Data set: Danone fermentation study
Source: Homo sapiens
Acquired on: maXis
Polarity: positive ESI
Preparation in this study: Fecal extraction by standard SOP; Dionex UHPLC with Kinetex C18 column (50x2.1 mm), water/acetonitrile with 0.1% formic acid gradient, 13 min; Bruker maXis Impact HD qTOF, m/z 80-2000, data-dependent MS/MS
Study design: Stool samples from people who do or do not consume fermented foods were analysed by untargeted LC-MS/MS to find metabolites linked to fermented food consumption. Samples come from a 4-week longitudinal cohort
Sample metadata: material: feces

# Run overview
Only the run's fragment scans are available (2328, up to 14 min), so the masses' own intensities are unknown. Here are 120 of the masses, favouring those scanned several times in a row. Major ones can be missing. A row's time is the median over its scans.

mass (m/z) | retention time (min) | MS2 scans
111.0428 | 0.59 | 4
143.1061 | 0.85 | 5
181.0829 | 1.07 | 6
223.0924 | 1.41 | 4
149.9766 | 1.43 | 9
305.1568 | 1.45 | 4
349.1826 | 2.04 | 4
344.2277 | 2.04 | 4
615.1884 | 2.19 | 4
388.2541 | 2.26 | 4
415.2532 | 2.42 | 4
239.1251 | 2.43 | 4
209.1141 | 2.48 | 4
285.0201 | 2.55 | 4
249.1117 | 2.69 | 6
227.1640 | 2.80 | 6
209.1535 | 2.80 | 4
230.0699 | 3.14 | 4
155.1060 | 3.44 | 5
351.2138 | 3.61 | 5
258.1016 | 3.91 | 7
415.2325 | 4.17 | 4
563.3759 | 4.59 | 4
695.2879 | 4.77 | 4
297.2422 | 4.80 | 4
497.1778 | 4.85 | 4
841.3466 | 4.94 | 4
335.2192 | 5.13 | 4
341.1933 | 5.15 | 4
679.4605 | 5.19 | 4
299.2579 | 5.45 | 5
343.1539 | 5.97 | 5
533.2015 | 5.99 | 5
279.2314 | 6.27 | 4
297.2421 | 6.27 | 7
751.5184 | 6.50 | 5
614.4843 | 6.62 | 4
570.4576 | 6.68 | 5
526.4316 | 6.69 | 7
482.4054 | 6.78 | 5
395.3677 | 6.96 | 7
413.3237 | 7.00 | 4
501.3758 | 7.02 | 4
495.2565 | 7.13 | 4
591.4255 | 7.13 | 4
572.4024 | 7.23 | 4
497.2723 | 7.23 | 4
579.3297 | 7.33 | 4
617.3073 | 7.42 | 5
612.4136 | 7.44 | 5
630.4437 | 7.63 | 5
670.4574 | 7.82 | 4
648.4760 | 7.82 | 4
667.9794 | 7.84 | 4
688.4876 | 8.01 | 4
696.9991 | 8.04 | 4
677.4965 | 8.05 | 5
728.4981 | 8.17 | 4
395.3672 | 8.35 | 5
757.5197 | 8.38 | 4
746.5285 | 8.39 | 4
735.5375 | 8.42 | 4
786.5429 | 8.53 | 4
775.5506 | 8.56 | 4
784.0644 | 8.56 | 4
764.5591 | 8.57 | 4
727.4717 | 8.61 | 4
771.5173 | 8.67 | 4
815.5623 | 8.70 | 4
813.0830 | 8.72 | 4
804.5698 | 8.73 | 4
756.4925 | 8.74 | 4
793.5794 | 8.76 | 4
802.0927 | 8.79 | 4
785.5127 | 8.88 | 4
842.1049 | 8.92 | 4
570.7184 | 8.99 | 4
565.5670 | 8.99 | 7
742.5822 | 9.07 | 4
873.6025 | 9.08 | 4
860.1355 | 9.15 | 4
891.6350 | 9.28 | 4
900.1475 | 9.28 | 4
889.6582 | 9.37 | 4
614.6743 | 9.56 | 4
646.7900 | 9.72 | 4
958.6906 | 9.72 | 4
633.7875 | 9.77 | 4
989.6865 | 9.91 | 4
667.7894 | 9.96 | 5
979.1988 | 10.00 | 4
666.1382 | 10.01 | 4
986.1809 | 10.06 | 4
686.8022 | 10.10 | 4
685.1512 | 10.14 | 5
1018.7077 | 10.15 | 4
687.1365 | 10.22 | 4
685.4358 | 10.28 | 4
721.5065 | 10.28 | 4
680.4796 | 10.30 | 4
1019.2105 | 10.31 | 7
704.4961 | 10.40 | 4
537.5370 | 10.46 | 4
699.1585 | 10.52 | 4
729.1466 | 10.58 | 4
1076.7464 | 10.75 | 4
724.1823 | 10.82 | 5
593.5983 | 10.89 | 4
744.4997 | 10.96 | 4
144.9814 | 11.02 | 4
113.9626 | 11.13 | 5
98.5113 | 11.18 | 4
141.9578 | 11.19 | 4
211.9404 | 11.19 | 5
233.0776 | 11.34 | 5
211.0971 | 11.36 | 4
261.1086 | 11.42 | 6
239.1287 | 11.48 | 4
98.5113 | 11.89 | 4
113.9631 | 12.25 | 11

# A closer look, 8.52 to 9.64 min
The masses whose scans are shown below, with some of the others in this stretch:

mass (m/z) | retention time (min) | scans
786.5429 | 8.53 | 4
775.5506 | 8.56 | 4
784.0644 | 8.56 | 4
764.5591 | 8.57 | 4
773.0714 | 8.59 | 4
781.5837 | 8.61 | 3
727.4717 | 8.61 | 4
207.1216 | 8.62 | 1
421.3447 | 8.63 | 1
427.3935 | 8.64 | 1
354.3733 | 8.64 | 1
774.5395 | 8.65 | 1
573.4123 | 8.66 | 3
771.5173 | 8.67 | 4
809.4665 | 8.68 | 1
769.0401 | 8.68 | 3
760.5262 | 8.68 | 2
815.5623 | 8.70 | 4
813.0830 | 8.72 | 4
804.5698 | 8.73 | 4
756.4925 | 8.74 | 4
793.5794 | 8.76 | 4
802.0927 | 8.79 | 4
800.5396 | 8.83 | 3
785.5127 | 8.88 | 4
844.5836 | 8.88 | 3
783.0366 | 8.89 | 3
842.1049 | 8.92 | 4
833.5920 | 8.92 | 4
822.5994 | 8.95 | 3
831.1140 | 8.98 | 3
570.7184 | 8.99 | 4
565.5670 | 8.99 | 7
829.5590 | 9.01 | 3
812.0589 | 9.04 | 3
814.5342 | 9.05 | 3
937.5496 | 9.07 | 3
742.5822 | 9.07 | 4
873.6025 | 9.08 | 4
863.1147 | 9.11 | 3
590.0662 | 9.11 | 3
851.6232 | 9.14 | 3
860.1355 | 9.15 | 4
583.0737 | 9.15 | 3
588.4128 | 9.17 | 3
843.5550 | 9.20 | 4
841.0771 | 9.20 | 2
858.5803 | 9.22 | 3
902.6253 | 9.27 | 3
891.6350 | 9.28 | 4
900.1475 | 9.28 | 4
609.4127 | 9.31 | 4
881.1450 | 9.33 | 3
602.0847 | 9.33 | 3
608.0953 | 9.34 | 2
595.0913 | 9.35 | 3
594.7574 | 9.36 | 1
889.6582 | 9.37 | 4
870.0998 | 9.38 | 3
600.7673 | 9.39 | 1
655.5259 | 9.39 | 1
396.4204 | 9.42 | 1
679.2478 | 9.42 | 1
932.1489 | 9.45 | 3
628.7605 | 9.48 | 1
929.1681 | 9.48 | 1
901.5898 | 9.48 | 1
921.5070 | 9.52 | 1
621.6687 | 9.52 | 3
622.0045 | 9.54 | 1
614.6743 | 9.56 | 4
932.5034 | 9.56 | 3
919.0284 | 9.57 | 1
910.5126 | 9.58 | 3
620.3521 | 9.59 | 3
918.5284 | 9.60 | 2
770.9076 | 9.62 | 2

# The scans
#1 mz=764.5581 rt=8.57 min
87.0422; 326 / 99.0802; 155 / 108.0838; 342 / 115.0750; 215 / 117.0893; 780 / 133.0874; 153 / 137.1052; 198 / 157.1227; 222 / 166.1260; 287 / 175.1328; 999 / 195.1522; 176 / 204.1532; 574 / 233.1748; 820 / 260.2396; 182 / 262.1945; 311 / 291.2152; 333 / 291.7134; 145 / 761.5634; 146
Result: Best ion formula, uncertain: C44H79NO7P+. A better scan would help confirm this.

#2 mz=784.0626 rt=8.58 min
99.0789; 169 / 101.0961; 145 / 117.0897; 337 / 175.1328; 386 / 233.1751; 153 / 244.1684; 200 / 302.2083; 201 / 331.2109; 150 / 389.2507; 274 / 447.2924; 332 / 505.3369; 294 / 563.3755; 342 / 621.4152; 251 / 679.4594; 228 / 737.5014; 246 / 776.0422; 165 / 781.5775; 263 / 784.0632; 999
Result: Low-mass fragments fit 101.0961 C6H13O+.

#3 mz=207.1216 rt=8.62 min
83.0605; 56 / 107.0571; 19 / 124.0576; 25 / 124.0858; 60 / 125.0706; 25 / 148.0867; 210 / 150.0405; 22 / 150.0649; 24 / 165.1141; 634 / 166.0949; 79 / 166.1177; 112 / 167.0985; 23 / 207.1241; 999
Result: C10H15N4O+; most likely C10H14N4O as [M+H]+. No structure assigned.
Peaks:
  207.1241 C10H15N4O+ precursor
  165.1141 C8H13N4+ (loss of C2H2O)
  148.0867 C8H10N3+ (loss of C2H5NO)
  125.0706 C6H9N2O+ (loss of C4H6N2)
  124.0858 C6H10N3+ (loss of C4H5NO)
  83.0605 C4H7N2+

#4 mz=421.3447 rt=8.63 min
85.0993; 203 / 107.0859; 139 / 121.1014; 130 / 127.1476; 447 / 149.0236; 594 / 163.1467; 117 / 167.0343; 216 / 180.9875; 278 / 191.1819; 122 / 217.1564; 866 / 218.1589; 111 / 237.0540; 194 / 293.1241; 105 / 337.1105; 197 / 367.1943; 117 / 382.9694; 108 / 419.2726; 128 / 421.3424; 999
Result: Low-mass fragments fit 127.1476 C9H19+, 121.1014 C9H13+, 107.0859 C8H11+.

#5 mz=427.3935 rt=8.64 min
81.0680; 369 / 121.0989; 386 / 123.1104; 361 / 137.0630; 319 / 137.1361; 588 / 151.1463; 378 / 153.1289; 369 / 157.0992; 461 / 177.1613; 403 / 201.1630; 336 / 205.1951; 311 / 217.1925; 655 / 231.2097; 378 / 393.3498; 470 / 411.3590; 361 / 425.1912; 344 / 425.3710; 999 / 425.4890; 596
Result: Best ion formula, uncertain: C30H51O+.

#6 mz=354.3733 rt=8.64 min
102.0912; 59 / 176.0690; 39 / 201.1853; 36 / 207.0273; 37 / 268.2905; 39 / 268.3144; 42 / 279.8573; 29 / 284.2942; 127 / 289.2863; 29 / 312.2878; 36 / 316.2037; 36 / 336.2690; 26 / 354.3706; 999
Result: Tentatively amylamine-C18:0, CCCCCCCCCCCCCCCCCC(=O)NCCCCC or a related isomer (C23H47NO, [M+H]+).

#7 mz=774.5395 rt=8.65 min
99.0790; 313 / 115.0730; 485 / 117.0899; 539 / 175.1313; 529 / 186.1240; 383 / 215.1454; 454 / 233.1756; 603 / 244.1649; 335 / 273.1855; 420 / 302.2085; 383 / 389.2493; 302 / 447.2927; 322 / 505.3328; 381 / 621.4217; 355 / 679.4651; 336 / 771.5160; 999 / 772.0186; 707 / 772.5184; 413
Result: No annotation.

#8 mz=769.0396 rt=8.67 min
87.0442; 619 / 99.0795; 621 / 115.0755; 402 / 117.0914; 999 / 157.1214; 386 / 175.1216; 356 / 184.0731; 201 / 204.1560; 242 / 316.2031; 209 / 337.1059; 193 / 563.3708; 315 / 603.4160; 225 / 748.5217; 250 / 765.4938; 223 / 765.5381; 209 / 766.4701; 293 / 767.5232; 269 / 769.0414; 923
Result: Low-mass fragments fit 117.0914 C6H13O2+, 115.0755 C6H11O2+, 87.0442 C4H7O2+.

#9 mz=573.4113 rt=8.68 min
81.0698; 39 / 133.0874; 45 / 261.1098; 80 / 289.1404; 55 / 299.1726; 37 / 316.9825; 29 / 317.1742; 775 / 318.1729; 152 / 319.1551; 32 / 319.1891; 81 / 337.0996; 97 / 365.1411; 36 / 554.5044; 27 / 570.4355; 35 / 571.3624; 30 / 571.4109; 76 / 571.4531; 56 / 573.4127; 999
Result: Best ion formula, uncertain: C35H57O6+. A better scan would help confirm this.
Peaks:
  573.4127 C35H57O6+ precursor
  319.1891 C19H27O4+
  319.1551 C18H23O5+
  317.1742 C19H25O4+
  81.0698 C6H9+

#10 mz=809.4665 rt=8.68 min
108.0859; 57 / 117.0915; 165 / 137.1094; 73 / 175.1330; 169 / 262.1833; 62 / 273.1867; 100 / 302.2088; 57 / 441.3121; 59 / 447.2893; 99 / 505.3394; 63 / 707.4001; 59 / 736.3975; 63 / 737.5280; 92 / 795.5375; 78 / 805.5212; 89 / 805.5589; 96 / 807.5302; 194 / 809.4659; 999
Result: Best ion formula, uncertain: C43H69O14+. A better scan would help confirm this.

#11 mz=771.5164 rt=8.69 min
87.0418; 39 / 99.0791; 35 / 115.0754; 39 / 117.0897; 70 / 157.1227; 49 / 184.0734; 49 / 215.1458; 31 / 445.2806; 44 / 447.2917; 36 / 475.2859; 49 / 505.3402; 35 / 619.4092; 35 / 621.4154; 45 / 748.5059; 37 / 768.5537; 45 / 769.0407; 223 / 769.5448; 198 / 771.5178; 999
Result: Low-mass fragments fit 157.1227 C9H17O2+, 115.0754 C6H11O2+.

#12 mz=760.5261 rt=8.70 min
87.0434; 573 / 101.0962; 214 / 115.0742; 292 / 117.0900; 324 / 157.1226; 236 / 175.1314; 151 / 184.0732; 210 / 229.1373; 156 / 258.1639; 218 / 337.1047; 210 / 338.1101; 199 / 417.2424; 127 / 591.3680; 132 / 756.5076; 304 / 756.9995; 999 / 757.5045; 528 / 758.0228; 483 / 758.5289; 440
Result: Low-mass fragments fit 157.1226 C9H17O2+, 101.0962 C6H13O+, 87.0434 C4H7O2+.

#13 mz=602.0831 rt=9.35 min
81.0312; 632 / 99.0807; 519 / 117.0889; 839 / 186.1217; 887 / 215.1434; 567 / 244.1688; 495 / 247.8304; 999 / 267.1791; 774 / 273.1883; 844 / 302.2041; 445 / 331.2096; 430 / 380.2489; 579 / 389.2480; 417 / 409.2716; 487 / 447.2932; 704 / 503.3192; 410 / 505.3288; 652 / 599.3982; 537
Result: Low-mass fragments fit 99.0807 C6H11O+.

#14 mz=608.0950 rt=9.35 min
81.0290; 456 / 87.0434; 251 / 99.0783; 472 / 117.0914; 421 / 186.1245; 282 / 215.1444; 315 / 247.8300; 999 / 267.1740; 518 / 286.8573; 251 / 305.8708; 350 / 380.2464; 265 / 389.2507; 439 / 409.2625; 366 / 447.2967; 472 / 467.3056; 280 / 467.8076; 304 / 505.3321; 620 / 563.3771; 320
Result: Low-mass fragments fit 117.0914 C6H13O2+, 87.0434 C4H7O2+.

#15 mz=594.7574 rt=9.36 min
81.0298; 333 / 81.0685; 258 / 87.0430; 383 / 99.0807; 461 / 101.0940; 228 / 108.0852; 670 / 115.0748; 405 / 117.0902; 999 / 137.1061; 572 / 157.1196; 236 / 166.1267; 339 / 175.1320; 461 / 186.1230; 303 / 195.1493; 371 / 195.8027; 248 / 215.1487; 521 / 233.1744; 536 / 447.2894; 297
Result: Low-mass fragments fit 99.0807 C6H11O+.

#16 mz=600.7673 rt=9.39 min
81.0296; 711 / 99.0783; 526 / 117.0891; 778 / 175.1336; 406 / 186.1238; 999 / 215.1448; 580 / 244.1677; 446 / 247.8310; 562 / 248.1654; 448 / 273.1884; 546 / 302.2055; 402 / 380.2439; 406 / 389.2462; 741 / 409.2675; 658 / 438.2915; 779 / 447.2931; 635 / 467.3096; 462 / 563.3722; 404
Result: No confident match or formula.

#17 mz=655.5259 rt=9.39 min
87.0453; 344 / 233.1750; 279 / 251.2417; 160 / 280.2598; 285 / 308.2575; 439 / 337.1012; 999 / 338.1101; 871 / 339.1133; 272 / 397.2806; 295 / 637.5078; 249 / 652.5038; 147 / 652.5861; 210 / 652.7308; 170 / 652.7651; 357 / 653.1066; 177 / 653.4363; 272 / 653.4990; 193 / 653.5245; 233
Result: The ion is C37H71N2O7+. A better scan would help confirm this.

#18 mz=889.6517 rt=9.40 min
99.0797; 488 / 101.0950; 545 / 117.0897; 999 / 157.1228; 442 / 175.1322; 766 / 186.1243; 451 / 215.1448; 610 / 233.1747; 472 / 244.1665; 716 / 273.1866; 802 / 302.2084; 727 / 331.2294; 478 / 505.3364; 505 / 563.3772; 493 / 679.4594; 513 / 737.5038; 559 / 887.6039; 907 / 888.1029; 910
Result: Low-mass fragments fit 157.1228 C9H17O2+.

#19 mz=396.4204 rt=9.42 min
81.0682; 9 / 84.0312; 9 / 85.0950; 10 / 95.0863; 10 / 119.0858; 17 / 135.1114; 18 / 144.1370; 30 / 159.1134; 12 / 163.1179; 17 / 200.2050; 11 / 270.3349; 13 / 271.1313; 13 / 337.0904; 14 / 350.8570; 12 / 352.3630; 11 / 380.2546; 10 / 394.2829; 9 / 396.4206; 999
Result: Best ion formula, uncertain: C26H54NO+. A better scan would help confirm this.

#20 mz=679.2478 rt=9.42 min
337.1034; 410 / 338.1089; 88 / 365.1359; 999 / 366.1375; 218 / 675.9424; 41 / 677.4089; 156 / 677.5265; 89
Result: Best ion formula, uncertain: C35H35N8O5S+. A better scan would help confirm this.
Chance of each structure for C35H34N8O5S [M+H]+:
  [C-]#[N+]C(=Cc1cc2c(s1)-c1ccc(N(C)CCOC(=O)NCc3ccc(COc4nc(N)nc5nc[nH]c45)cc3)cc1C2(C)C)C(=O)OC 0.09
  COC(=O)C(C#N)=Cc1cc2c(s1)-c1ccc(N(C)CCOC(=O)NCc3ccc(COc4nc(N)nc5nc[nH]c45)cc3)cc1C2(C)C 0.05
  something else 0.86

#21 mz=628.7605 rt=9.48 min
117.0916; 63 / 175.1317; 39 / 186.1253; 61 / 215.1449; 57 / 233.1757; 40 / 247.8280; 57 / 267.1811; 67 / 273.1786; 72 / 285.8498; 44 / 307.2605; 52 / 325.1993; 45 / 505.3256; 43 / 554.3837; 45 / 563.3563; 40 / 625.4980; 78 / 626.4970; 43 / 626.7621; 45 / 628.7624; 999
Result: Likely inorganic or metal-containing ion. A better scan would help confirm this.

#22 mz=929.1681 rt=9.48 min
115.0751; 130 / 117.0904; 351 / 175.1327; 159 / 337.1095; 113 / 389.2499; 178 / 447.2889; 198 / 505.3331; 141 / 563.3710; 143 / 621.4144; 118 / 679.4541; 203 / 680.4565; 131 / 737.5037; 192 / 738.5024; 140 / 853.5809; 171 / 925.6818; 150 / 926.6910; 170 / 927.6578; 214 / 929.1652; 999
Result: Unassigned.

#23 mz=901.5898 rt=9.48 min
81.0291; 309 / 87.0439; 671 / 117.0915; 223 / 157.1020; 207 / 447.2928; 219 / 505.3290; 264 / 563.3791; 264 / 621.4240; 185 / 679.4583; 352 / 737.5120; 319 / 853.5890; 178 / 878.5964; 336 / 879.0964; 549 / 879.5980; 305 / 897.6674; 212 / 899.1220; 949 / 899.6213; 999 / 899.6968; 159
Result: Mass differences fit CH4S to 853.5890. Low-mass fragments fit 117.0915 C6H13O2+, 87.0439 C4H7O2+.

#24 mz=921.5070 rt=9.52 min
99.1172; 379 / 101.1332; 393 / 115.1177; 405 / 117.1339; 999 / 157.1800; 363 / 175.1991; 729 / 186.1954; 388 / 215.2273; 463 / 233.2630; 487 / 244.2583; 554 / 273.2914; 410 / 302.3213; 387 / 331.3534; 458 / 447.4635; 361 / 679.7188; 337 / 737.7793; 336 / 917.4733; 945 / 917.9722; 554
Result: Low-mass fragments fit 101.1332 C7H17+, 99.1172 C7H15+.

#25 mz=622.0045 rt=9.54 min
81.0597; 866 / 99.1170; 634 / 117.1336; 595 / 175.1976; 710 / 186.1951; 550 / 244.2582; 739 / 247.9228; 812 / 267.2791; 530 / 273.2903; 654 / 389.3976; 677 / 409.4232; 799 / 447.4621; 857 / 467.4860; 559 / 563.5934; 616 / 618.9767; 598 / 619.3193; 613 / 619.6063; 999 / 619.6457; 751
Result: Low-mass fragments fit 99.1170 C7H15+.

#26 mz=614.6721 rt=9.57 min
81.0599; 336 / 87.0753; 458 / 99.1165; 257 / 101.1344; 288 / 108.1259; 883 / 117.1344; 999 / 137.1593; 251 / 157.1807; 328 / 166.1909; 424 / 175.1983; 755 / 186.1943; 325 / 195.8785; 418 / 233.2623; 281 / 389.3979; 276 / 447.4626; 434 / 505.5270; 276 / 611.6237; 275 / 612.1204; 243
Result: Low-mass fragments fit 99.1165 C7H15+.

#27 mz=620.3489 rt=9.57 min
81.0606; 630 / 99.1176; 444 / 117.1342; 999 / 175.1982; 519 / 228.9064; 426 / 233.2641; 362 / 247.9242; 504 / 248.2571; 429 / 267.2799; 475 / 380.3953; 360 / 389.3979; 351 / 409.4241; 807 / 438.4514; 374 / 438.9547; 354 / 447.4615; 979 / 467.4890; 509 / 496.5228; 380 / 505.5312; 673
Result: Low-mass fragments fit 99.1176 C7H15+.

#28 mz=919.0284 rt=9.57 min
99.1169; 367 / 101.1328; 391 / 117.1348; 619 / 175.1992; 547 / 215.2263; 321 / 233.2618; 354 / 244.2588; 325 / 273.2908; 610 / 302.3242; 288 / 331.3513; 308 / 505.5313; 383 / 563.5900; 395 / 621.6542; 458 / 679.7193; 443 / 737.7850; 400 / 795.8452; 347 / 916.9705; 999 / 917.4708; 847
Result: Low-mass fragments fit 101.1328 C7H17+, 99.1169 C7H15+.

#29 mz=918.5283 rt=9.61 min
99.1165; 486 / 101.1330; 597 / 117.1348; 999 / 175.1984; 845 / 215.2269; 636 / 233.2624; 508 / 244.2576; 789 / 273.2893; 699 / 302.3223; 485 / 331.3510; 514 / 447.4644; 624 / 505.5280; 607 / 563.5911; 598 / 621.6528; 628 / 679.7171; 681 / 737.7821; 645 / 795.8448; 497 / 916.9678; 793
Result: Low-mass fragments fit 101.1330 C7H17+, 99.1165 C7H15+.

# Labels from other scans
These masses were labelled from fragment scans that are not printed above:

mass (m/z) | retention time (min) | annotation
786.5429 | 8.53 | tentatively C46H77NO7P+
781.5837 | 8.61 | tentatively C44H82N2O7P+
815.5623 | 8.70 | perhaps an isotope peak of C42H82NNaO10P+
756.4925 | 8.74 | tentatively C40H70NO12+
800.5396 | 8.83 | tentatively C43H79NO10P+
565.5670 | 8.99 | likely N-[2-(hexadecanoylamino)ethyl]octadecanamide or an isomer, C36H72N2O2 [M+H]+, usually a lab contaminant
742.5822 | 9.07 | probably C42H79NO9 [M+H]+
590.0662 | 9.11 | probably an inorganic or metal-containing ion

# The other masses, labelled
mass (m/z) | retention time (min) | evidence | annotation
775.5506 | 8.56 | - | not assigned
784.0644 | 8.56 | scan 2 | not assigned
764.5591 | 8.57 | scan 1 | tentatively C44H79NO7P+
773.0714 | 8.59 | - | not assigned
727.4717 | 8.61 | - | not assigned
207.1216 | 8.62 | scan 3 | probably C10H14N4O [M+H]+
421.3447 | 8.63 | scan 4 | not assigned
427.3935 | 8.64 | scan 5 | tentatively C30H51O+
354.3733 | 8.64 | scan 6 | tentatively amylamine-C18:0 or an isomer, C23H47NO [M+H]+
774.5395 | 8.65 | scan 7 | not assigned
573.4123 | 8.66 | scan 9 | tentatively C35H57O6+
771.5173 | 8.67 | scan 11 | not assigned
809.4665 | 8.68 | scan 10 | tentatively C43H69O14+
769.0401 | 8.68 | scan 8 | not assigned
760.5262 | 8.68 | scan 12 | not assigned
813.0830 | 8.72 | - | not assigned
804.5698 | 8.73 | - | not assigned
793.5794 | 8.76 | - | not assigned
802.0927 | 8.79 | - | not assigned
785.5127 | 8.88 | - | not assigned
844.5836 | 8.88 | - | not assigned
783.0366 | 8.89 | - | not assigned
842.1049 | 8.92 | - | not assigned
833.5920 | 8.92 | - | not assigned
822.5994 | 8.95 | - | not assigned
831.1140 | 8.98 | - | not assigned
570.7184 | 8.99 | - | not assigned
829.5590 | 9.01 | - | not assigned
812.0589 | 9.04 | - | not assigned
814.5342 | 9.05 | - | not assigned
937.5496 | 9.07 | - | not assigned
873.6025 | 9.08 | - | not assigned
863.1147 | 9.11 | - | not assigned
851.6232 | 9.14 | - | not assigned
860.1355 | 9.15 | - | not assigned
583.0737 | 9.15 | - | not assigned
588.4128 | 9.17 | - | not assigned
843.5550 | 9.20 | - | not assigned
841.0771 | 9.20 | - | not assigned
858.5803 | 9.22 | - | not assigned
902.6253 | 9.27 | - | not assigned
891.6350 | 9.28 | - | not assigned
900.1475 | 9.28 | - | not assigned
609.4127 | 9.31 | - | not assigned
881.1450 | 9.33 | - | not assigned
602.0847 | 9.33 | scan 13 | not assigned
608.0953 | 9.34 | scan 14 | not assigned
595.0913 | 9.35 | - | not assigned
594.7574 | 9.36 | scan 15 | not assigned
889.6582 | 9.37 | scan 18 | not assigned
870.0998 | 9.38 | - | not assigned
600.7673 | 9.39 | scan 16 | not assigned
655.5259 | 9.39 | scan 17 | probably C37H71N2O7+
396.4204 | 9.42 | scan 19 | tentatively C26H54NO+
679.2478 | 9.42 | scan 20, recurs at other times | tentatively C35H35N8O5S+ (perhaps background, or a peak's tail)
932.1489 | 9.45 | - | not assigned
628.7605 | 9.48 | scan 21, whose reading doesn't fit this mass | not assigned
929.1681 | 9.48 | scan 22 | not assigned
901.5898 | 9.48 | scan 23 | not assigned
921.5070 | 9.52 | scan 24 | not assigned
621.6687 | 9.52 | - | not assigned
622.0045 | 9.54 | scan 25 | not assigned
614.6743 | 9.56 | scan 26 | not assigned
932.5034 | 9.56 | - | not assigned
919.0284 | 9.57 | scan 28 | not assigned
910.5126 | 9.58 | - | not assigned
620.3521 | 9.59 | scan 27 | not assigned
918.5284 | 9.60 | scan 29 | not assigned
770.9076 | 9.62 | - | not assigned